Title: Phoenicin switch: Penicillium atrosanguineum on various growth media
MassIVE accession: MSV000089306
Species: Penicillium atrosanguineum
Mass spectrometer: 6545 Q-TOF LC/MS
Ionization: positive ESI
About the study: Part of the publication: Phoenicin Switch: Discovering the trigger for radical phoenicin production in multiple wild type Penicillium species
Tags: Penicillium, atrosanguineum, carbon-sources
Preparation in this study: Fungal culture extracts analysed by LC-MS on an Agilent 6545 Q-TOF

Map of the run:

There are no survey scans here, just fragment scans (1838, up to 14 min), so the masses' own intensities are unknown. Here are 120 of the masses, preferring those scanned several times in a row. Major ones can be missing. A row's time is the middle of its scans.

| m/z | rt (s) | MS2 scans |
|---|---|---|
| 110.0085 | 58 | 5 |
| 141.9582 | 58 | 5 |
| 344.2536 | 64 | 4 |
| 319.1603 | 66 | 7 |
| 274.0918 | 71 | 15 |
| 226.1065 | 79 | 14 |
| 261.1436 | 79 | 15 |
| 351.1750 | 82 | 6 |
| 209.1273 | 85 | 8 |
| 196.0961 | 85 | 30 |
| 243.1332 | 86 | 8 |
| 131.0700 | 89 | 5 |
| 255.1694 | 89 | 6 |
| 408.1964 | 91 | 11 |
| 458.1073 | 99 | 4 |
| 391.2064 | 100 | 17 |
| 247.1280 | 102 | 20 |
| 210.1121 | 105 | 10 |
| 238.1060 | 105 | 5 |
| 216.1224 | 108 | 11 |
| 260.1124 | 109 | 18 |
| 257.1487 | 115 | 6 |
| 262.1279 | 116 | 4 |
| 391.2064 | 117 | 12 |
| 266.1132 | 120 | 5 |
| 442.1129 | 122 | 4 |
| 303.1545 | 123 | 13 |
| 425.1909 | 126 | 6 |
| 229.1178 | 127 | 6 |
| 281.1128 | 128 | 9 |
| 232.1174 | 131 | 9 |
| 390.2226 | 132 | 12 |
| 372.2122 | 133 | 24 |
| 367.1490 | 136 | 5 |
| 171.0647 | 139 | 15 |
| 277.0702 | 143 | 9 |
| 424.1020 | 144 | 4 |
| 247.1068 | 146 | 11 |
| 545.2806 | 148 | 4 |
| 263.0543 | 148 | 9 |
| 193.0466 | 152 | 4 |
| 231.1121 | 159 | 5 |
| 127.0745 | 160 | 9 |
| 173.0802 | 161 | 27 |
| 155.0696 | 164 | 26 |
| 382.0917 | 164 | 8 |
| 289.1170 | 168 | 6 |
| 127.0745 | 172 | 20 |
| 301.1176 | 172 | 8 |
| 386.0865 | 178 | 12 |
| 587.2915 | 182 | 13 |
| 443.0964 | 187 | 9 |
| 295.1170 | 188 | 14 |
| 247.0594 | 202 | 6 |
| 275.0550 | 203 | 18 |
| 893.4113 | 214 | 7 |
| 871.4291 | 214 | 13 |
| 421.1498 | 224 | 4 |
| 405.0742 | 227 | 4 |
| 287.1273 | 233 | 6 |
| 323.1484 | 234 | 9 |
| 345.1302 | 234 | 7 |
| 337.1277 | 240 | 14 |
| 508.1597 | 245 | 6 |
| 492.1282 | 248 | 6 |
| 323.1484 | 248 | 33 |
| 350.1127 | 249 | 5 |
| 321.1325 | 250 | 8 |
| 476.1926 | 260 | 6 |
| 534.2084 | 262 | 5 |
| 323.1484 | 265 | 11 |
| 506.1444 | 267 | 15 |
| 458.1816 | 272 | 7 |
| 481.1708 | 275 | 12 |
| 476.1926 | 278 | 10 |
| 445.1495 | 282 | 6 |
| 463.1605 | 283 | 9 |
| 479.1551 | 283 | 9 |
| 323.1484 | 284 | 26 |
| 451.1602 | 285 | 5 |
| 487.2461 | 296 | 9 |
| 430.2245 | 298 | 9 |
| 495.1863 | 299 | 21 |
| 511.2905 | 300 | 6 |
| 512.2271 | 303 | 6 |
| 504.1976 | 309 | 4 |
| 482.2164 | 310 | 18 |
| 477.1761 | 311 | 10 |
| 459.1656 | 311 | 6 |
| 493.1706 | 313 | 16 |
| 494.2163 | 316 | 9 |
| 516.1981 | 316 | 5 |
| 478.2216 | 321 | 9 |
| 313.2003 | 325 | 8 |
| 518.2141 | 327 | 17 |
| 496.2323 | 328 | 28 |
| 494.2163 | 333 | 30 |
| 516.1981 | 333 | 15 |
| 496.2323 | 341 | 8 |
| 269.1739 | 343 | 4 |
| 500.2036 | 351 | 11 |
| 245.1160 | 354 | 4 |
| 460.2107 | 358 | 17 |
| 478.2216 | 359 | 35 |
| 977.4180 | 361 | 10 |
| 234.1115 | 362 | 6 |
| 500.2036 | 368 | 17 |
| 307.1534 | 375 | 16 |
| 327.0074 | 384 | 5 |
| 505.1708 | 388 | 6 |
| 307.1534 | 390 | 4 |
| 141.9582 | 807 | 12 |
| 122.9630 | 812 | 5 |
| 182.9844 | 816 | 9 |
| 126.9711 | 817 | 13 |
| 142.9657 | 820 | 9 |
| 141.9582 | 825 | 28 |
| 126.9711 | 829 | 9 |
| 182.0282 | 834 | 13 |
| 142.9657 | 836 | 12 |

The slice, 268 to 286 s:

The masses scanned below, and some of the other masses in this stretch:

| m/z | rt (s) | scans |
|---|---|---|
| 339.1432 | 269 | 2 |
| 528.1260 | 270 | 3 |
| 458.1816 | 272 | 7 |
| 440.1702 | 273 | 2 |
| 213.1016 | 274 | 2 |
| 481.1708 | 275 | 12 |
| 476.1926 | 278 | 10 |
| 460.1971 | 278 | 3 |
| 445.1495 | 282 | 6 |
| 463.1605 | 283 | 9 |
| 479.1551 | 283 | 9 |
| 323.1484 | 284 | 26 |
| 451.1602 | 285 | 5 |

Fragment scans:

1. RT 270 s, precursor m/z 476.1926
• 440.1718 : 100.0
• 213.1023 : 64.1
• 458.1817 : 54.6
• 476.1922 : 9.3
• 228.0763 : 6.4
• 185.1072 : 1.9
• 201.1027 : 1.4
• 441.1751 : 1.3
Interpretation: Ion C25H26N5O5+, likely [M+H]+ of C25H25N5O5; structure open.
Fragment ions: 213.1023 C13H13N2O+ | 228.0763 C12H10N3O2+ | 440.1718 C25H22N5O3+ loss of 2 H2O | 458.1817 C25H24N5O4+ loss of H2O | 476.1922 C25H26N5O5+ (precursor)
Structure candidates for C25H25N5O5 [M+H]+, most likely first: CC1(C)NC2N(C1=O)c1ccccc1C2(O)CC1C(=O)NC(C)(O)c2nc3ccccc3c(=O)n21 (in silico), p=0.19 | not listed, p=0.81

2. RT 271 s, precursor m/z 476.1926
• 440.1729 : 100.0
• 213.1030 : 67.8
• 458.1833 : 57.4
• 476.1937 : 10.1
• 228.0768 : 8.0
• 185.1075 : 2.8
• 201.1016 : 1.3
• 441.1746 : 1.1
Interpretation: Ion C25H26N5O5+, likely [M+H]+ of C25H25N5O5; structure open.
Fragment ions: 213.1030 C13H13N2O+ | 228.0768 C12H10N3O2+ | 440.1729 C25H22N5O3+ loss of 2 H2O | 458.1833 C25H24N5O4+ loss of H2O | 476.1937 C25H26N5O5+ (precursor)
Structure candidates for C25H25N5O5 [M+H]+, most likely first: CC1(C)NC2N(C1=O)c1ccccc1C2(O)CC1C(=O)NC(C)(O)c2nc3ccccc3c(=O)n21 (in silico), p=0.19 | not listed, p=0.81

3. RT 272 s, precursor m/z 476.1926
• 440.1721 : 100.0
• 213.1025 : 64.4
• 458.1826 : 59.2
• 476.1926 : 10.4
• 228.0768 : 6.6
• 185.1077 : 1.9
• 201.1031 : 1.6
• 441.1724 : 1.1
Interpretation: Ion C25H26N5O5+, likely [M+H]+ of C25H25N5O5; structure open.
Fragment ions: 213.1025 C13H13N2O+ | 228.0768 C12H10N3O2+ | 440.1721 C25H22N5O3+ loss of 2 H2O | 458.1826 C25H24N5O4+ loss of H2O | 476.1926 C25H26N5O5+ (precursor)
Structure candidates for C25H25N5O5 [M+H]+, most likely first: CC1(C)NC2N(C1=O)c1ccccc1C2(O)CC1C(=O)NC(C)(O)c2nc3ccccc3c(=O)n21 (in silico), p=0.19 | not listed, p=0.81

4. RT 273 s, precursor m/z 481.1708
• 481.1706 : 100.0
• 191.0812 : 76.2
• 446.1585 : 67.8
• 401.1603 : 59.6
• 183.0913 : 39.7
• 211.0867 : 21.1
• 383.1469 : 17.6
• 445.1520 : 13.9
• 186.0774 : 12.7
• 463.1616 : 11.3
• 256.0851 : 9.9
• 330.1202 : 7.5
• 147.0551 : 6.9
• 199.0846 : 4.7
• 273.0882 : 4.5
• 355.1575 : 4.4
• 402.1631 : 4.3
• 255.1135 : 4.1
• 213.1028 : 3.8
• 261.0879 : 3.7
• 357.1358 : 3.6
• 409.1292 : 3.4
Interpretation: Ion C24H25N4O7+, likely [M+H]+ of C24H24N4O7; structure open.
Fragment ions: 147.0551 C8H7N2O+ | 183.0913 C12H11N2+ | 186.0774 C11H10N2O+• | 191.0812 C10H11N2O2+ | 211.0867 C13H11N2O+ | 213.1028 C13H13N2O+ | 255.1135 C15H15N2O2+ | 256.0851 C17H10N3+ | 261.0879 C13H13N2O4+ | 273.0882 C14H13N2O4+ | 355.1575 C22H19N4O+ loss of C2H6O6 | 445.1520 C24H21N4O5+ loss of 2 H2O | 446.1585 C24H22N4O5+• | 463.1616 C24H23N4O6+ loss of H2O | 481.1706 C24H25N4O7+ (precursor)
Structure candidates for C24H24N4O7 [M+H]+, most likely first: CC(O)c1nc2ccccc2c(=O)n1C(CC1(O)c2ccccc2N2C(=O)C(C)N(O)C21)C(=O)O (in silico), p=0.10 | not listed, p=0.90

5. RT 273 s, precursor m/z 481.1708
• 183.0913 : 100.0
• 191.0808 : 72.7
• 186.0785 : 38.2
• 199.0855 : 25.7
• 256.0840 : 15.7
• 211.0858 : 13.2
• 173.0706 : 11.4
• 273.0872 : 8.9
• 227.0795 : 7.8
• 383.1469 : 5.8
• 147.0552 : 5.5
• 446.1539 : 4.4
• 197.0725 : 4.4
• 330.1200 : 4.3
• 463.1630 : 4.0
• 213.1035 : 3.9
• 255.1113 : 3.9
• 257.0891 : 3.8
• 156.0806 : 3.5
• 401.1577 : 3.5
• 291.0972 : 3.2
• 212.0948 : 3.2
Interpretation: Ion C24H25N4O7+, likely [M+H]+ of C24H24N4O7; structure open. Likely class: Carboxylic acids and derivatives.
Fragment ions: 147.0552 C8H7N2O+ | 173.0706 C10H9N2O+ | 183.0913 C12H11N2+ | 186.0785 C11H10N2O+• | 191.0808 C10H11N2O2+ | 199.0855 C12H11N2O+ | 211.0858 C13H11N2O+ | 256.0840 C14H12N2O3+• | 273.0872 C14H13N2O4+

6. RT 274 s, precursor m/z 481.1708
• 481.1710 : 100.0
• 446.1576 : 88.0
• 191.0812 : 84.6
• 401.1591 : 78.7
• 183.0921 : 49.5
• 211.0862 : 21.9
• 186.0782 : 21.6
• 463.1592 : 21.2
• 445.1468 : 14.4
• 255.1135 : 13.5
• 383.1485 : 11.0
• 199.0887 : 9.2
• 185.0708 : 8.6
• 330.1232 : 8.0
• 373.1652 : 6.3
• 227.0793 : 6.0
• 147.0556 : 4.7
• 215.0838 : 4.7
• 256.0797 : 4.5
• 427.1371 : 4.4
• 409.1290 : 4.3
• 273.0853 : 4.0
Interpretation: Ion C24H25N4O7+, likely [M+H]+ of C24H24N4O7; structure open.
Fragment ions: 147.0556 C8H7N2O+ | 183.0921 C12H11N2+ | 185.0708 C11H9N2O+ | 186.0782 C11H10N2O+• | 191.0812 C10H11N2O2+ | 211.0862 C13H11N2O+ | 255.1135 C15H15N2O2+ | 273.0853 C14H13N2O4+ | 330.1232 C20H16N3O2+ loss of C4H9NO5 | 446.1576 C24H22N4O5+• | 463.1592 C24H23N4O6+ loss of H2O | 481.1710 C24H25N4O7+ (precursor)
Structure candidates for C24H24N4O7 [M+H]+, most likely first: CC(O)c1nc2ccccc2c(=O)n1C(CC1(O)c2ccccc2N2C(=O)C(C)N(O)C21)C(=O)O (in silico), p=0.10 | not listed, p=0.90

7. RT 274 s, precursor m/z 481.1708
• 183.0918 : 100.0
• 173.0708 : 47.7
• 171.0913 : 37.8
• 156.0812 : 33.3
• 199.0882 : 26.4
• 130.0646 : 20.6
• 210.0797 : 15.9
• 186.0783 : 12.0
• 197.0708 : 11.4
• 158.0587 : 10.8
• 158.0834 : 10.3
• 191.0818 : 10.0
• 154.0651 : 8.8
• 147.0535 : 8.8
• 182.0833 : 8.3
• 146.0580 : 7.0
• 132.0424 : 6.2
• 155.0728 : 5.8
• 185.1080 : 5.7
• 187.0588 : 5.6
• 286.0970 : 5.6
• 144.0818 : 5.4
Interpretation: Reads as calcium adduct ion (CaC14H36N3O10Cl+).

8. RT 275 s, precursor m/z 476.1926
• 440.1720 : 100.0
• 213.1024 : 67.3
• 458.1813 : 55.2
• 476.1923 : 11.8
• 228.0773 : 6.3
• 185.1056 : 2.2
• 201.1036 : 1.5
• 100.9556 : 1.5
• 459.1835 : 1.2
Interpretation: Ion C25H26N5O5+, likely [M+H]+ of C25H25N5O5; structure open.
Fragment ions: 213.1024 C13H13N2O+ | 228.0773 C12H10N3O2+ | 440.1720 C25H22N5O3+ loss of 2 H2O | 458.1813 C25H24N5O4+ loss of H2O | 476.1923 C25H26N5O5+ (precursor)
Structure candidates for C25H25N5O5 [M+H]+, most likely first: CC1(C)NC2N(C1=O)c1ccccc1C2(O)CC1C(=O)NC(C)(O)c2nc3ccccc3c(=O)n21 (in silico), p=0.19 | not listed, p=0.81

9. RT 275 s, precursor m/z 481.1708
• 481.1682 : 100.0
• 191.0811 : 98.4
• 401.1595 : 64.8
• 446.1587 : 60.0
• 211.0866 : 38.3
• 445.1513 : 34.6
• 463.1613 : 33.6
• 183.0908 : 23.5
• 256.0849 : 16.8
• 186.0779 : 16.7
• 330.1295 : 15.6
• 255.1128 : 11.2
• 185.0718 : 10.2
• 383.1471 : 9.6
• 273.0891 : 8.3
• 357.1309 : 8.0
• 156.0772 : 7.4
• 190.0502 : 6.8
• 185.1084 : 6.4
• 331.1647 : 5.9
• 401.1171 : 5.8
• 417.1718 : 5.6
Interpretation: Ion C24H25N4O7+, likely [M+H]+ of C24H24N4O7; structure open.
Fragment ions: 156.0772 C6H10N3O2+ | 183.0908 C12H11N2+ | 185.0718 C11H9N2O+ | 185.1084 C12H13N2+ | 186.0779 C11H10N2O+• | 190.0502 C10H8NO3+ | 191.0811 C10H11N2O2+ | 211.0866 C13H11N2O+ | 255.1128 C15H15N2O2+ | 256.0849 C14H12N2O3+• | 445.1513 C24H21N4O5+ loss of 2 H2O | 446.1587 C24H22N4O5+• | 463.1613 C24H23N4O6+ loss of H2O | 481.1682 C24H25N4O7+ (precursor)
Structure candidates for C24H24N4O7 [M+H]+, most likely first: CC(O)c1nc2ccccc2c(=O)n1C(CC1(O)c2ccccc2N2C(=O)C(C)N(O)C21)C(=O)O (in silico), p=0.10 | not listed, p=0.90

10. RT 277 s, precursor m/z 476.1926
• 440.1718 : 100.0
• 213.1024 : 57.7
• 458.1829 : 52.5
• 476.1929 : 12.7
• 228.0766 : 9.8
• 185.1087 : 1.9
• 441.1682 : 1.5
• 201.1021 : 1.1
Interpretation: Ion C25H26N5O5+, likely [M+H]+ of C25H25N5O5; structure open.
Fragment ions: 213.1024 C13H13N2O+ | 228.0766 C12H10N3O2+ | 440.1718 C25H22N5O3+ loss of 2 H2O | 458.1829 C25H24N5O4+ loss of H2O | 476.1929 C25H26N5O5+ (precursor)
Structure candidates for C25H25N5O5 [M+H]+, most likely first: CC1(C)NC2N(C1=O)c1ccccc1C2(O)CC1C(=O)NC(C)(O)c2nc3ccccc3c(=O)n21 (in silico), p=0.19 | not listed, p=0.81

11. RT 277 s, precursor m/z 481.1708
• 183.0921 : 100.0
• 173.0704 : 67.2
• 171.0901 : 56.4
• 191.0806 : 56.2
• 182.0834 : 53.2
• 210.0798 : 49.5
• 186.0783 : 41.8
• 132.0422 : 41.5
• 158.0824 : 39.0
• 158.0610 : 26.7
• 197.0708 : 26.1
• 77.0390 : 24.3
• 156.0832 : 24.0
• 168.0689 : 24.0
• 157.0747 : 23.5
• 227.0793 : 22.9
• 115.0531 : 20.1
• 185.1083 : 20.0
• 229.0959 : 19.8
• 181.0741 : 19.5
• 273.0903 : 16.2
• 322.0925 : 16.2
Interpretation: Ion formula C24H25N4O7+; adduct and structure open. This ion alone may not settle the call.
Fragment ions: 77.0390 C6H5+ | 115.0531 C9H7+ | 158.0610 C10H8NO+ | 168.0689 C11H8N2+• | 173.0704 C10H9N2O+ | 181.0741 C9H11NO3+• | 182.0834 C12H10N2+• | 183.0921 C12H11N2+ | 185.1083 C12H13N2+ | 186.0783 C11H10N2O+• | 191.0806 C10H11N2O2+ | 197.0708 C12H9N2O+ | 210.0798 C13H10N2O+• | 227.0793 C10H13NO5+• | 229.0959 C13H13N2O2+ | 273.0903 C19H13O2+ | 322.0925 C15H16NO7+ loss of C9H9N3

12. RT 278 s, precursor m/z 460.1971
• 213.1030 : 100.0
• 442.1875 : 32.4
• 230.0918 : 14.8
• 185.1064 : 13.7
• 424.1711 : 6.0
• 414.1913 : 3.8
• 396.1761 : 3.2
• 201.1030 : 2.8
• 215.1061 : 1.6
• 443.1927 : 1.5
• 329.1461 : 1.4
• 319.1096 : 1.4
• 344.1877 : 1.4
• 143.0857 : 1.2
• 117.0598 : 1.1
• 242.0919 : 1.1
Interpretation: Ion C25H26N5O4+, likely [M+H]+ of C25H25N5O4; structure open.
Fragment ions: 185.1064 C12H13N2+ | 213.1030 C13H13N2O+ | 230.0918 C12H12N3O2+ | 442.1875 C25H24N5O3+ loss of H2O
Structure candidates for C25H25N5O4 [M+H]+, most likely first: CC1NC(=O)C(CC2(O)c3ccccc3N3C(=O)C(C)(C)NC32)n2c1nc1ccccc1c2=O, p=0.38 | CCC1NC2N(C1=O)c1ccccc1C2(O)CC1C(=O)NC(C)c2nc3ccccc3c(=O)n21 (in silico), p=0.13 | not listed, p=0.49

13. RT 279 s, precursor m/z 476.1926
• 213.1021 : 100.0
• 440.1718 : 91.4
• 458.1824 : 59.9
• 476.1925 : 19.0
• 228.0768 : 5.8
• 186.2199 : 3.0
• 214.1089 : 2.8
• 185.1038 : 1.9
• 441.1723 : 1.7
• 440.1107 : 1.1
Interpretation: Ion C25H26N5O5+, likely [M+H]+ of C25H25N5O5; structure open. Likely class: Diazanaphthalenes.
Fragment ions: 213.1021 C13H13N2O+ | 228.0768 C12H10N3O2+ | 440.1718 C25H22N5O3+ loss of 2 H2O | 458.1824 C25H24N5O4+ loss of H2O | 476.1925 C25H26N5O5+ (precursor)
Structure candidates for C25H25N5O5 [M+H]+, most likely first: CC1(C)NC2N(C1=O)c1ccccc1C2(O)CC1C(=O)NC(C)(O)c2nc3ccccc3c(=O)n21 (in silico), p=0.19 | not listed, p=0.81

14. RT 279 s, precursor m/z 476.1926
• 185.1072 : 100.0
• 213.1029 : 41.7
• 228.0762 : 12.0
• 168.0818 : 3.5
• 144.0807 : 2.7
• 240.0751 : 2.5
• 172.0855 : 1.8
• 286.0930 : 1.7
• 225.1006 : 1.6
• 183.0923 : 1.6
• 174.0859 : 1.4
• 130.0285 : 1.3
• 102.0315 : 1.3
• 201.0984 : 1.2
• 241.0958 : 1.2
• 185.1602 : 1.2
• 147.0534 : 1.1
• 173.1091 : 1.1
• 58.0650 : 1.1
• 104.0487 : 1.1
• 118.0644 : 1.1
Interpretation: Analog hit: Scequinadoline I | CC(C)C1(O)NC(=O)C(CC2(O)c3ccccc3N3C(=O)C(C)(C)NC32)n2c1nc1ccccc1c2=O | [M+H]+ | delta -28.0313 | -C2H4. Formula C25H25N5O5, [M+H]+. The link is tentative.
Fragment ions: 144.0807 C10H10N+ | 168.0818 C12H10N+ | 183.0923 C12H11N2+ | 185.1072 C12H13N2+ | 201.0984 C7H13N4O3+ | 213.1029 C13H13N2O+ | 228.0762 C12H10N3O2+ | 240.0751 C13H10N3O2+

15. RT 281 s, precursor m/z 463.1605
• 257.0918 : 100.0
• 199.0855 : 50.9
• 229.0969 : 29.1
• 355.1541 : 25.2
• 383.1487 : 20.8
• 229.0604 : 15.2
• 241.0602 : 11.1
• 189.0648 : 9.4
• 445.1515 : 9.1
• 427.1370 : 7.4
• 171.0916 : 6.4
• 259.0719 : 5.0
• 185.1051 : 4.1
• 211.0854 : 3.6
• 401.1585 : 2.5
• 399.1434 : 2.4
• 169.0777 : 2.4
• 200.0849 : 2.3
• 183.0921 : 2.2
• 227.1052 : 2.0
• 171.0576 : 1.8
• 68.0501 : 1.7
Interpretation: Ion C24H23N4O6+, likely [M+H]+ of C24H22N4O6; structure open.
Fragment ions: 171.0916 C11H11N2+ | 189.0648 C10H9N2O2+ | 199.0855 C12H11N2O+ | 229.0604 C12H9N2O3+ | 229.0969 C13H13N2O2+ | 241.0602 C13H9N2O3+ | 257.0918 C14H13N2O3+ | 259.0719 C13H11N2O4+ | 427.1370 C24H19N4O4+ loss of 2 H2O | 445.1515 C24H21N4O5+ loss of H2O
Structure candidates for C24H22N4O6 [M+H]+, most likely first: CC(=O)c1nc2ccccc2c(=O)n1C(CC1(O)c2ccccc2N2C(=O)C(C)NC21)C(=O)O (in silico), p=0.11 | CC1NC2N(C1=O)c1ccccc1C21CC(n2c(C(O)CO)nc3ccccc3c2=O)C(=O)O1 (in silico), p=0.06 | not listed, p=0.83

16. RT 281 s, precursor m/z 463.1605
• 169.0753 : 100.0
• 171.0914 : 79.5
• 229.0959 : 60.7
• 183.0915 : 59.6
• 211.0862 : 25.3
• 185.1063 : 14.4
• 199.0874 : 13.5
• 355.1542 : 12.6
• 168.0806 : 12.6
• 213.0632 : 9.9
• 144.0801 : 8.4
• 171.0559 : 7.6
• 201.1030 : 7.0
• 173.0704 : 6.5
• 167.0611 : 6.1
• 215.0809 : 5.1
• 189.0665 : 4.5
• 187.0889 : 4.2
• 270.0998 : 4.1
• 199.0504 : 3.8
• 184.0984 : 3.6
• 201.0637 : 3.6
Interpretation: Ion C24H23N4O6+, likely [M+H]+ of C24H22N4O6; structure open.
Fragment ions: 144.0801 C10H10N+ | 167.0611 C11H7N2+ | 168.0806 C12H10N+ | 169.0753 C11H9N2+ | 171.0559 C10H7N2O+ | 171.0914 C11H11N2+ | 173.0704 C10H9N2O+ | 183.0915 C12H11N2+ | 185.1063 C12H13N2+ | 189.0665 C10H9N2O2+ | 199.0874 C12H11N2O+ | 201.1030 C12H13N2O+ | 211.0862 C13H11N2O+ | 215.0809 C12H11N2O2+ | 229.0959 C13H13N2O2+

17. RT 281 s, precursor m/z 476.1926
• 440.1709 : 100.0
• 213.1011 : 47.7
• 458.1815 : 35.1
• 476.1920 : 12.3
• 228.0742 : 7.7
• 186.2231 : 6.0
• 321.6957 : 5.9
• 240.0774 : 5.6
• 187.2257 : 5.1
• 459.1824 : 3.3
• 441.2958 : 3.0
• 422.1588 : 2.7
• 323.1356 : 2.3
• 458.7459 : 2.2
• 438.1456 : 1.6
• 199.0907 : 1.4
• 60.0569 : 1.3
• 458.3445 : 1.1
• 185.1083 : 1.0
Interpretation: Ion C25H26N5O5+, likely [M+H]+ of C25H25N5O5; structure open.
Fragment ions: 213.1011 C13H13N2O+ | 240.0774 C13H10N3O2+ | 440.1709 C25H22N5O3+ loss of 2 H2O | 458.1815 C25H24N5O4+ loss of H2O | 476.1920 C25H26N5O5+ (precursor)
Structure candidates for C25H25N5O5 [M+H]+, most likely first: CC1(C)NC2N(C1=O)c1ccccc1C2(O)CC1C(=O)NC(C)(O)c2nc3ccccc3c(=O)n21 (in silico), p=0.19 | not listed, p=0.81

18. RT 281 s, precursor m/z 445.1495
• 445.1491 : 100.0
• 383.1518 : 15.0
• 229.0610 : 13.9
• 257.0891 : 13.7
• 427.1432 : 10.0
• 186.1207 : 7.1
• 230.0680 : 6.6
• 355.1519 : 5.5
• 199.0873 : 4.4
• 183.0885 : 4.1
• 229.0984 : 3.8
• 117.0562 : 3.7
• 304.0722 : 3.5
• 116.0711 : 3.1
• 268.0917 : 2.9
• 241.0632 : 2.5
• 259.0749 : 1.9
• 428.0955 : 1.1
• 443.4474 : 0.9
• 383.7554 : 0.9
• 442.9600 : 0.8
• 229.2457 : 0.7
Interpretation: Comes out with scan 15, and together they fit one molecule, C24H22N4O6, as [M+H]+ there and [M+H-H2O]+ here. That would make the ion C24H21N4O5+.
Fragment ions: 116.0711 C5H10NO2+ | 117.0562 C8H7N+• | 199.0873 C12H11N2O+ | 229.0610 C12H9N2O3+ | 229.0984 C13H13N2O2+ | 230.0680 C12H10N2O3+• | 257.0891 C9H13N4O5+ loss of C15H8 | 259.0749 C18H11O2+ loss of C6H10N4O3 | 268.0917 C11H14N3O5+ loss of C13H7N | 304.0722 C17H10N3O3+ loss of C7H11NO2 | 383.1518 C23H19N4O2+ loss of CH2O3 | 445.1491 C24H21N4O5+ (precursor)

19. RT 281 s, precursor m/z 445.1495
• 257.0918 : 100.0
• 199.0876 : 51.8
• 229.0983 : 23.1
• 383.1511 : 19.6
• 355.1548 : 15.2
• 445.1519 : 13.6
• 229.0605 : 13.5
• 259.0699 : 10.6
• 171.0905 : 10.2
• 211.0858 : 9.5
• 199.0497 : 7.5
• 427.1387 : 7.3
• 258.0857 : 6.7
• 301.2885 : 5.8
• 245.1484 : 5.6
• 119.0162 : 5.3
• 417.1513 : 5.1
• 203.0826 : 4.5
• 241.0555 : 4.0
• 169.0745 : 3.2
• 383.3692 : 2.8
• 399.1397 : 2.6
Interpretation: Appears at about the same time as scan 15, and the two masses fit one molecule, C24H22N4O6, as [M+H]+ there and [M+H-H2O]+ here. The ion is then C24H21N4O5+.
Fragment ions: 171.0905 C11H11N2+ | 199.0497 C11H7N2O2+ | 199.0876 C12H11N2O+ | 203.0826 C11H11N2O2+ | 211.0858 C13H11N2O+ | 229.0605 C12H9N2O3+ | 229.0983 C13H13N2O2+ | 241.0555 C8H9N4O5+ | 257.0918 C14H13N2O3+ loss of C10H8N2O2 | 258.0857 C13H12N3O3+ loss of C11H9NO2 | 259.0699 C13H11N2O4+ loss of C11H10N2O | 355.1548 C22H19N4O+ loss of C2H2O4 | 383.1511 C23H19N4O2+ loss of CH2O3 | 427.1387 C24H19N4O4+ loss of H2O | 445.1519 C24H21N4O5+ (precursor)

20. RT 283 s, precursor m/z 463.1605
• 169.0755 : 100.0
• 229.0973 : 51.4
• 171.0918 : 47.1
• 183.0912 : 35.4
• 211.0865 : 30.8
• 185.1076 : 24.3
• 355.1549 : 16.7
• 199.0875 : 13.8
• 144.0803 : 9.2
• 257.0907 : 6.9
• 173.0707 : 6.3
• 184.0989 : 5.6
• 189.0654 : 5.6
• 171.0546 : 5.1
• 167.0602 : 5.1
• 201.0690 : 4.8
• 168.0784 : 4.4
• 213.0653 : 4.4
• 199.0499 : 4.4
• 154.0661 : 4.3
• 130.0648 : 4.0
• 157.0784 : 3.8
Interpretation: Ion C24H23N4O6+, likely [M+H]+ of C24H22N4O6; structure open.
Fragment ions: 144.0803 C10H10N+ | 154.0661 C11H8N+ | 167.0602 C11H7N2+ | 169.0755 C11H9N2+ | 171.0546 C10H7N2O+ | 171.0918 C11H11N2+ | 173.0707 C10H9N2O+ | 183.0912 C12H11N2+ | 185.1076 C12H13N2+ | 189.0654 C10H9N2O2+ | 199.0499 C11H7N2O2+ | 199.0875 C12H11N2O+ | 201.0690 C16H9+ | 211.0865 C13H11N2O+ | 213.0653 C12H9N2O2+ | 229.0973 C13H13N2O2+ | 257.0907 C14H13N2O3+

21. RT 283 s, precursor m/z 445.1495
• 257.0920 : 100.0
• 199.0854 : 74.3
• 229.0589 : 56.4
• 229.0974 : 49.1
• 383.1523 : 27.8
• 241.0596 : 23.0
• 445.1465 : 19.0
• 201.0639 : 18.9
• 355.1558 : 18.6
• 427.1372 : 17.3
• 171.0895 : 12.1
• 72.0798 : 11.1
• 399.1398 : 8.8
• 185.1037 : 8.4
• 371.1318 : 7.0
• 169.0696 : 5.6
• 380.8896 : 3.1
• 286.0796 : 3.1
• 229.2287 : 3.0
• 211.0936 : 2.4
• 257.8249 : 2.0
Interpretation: Comes out with scan 15, and the two masses fit one molecule, C24H22N4O6, as [M+H]+ there and [M+H-H2O]+ here. That would make the ion C24H21N4O5+.
Fragment ions: 72.0798 C4H10N+ | 199.0854 C12H11N2O+ | 201.0639 C8H11NO5+• | 229.0974 C13H13N2O2+ | 241.0596 C13H9N2O3+ | 257.0920 C14H13N2O3+ loss of C10H8N2O2 | 355.1558 C22H19N4O+ loss of C2H2O4 | 383.1523 C23H19N4O2+ loss of CH2O3 | 427.1372 C24H19N4O4+ loss of H2O | 445.1465 C24H21N4O5+ (precursor)

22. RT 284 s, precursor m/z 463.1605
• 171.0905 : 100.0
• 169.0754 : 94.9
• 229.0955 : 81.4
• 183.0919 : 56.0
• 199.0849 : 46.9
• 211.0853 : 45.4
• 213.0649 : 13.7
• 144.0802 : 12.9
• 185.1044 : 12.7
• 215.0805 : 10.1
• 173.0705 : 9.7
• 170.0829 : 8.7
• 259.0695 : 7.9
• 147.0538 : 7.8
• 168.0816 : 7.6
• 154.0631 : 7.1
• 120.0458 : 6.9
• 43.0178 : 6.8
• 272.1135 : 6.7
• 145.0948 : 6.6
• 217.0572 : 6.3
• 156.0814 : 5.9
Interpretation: Ion C24H23N4O6+, likely [M+H]+ of C24H22N4O6; structure open.
Fragment ions: 43.0178 C2H3O+ | 144.0802 C10H10N+ | 156.0814 C11H10N+ | 168.0816 C12H10N+ | 169.0754 C11H9N2+ | 171.0905 C11H11N2+ | 173.0705 C10H9N2O+ | 183.0919 C12H11N2+ | 199.0849 C9H13NO4+• | 211.0853 C13H11N2O+ | 213.0649 C12H9N2O2+ | 215.0805 C12H11N2O2+ | 217.0572 C6H9N4O5+ | 229.0955 C13H13N2O2+ | 259.0695 C13H11N2O4+

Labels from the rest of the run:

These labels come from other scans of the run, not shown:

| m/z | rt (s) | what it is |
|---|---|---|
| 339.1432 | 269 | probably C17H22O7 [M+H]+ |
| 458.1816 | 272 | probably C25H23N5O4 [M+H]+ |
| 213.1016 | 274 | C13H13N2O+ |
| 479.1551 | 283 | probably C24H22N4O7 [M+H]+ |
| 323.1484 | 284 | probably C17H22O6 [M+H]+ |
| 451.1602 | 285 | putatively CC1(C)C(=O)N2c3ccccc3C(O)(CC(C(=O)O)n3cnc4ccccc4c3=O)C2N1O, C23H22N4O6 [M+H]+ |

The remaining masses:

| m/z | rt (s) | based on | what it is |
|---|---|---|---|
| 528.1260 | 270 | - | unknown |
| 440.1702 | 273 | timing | probably [M+H-H2O]+ of the molecule that gives 458.1816 (C25H23N5O4) |
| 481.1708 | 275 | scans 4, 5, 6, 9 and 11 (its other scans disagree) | probably C24H24N4O7 [M+H]+ |
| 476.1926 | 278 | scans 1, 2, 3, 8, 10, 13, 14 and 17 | probably C25H25N5O5 [M+H]+ |
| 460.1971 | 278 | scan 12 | probably C25H25N5O4 [M+H]+ |
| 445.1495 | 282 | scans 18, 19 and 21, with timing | probably [M+H-H2O]+ of the molecule that gives 463.1605 (C24H22N4O6) |
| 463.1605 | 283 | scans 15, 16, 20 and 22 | probably C24H22N4O6 [M+H]+ |

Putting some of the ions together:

- At 272 s, 2 masses probably come from one molecule, C25H23N5O4: 458.1816 [M+H]+ and 440.1702 [M+H-H2O]+.
- At 283 s, 2 masses probably come from one molecule, C24H22N4O6: 463.1605 [M+H]+ and 445.1495 [M+H-H2O]+.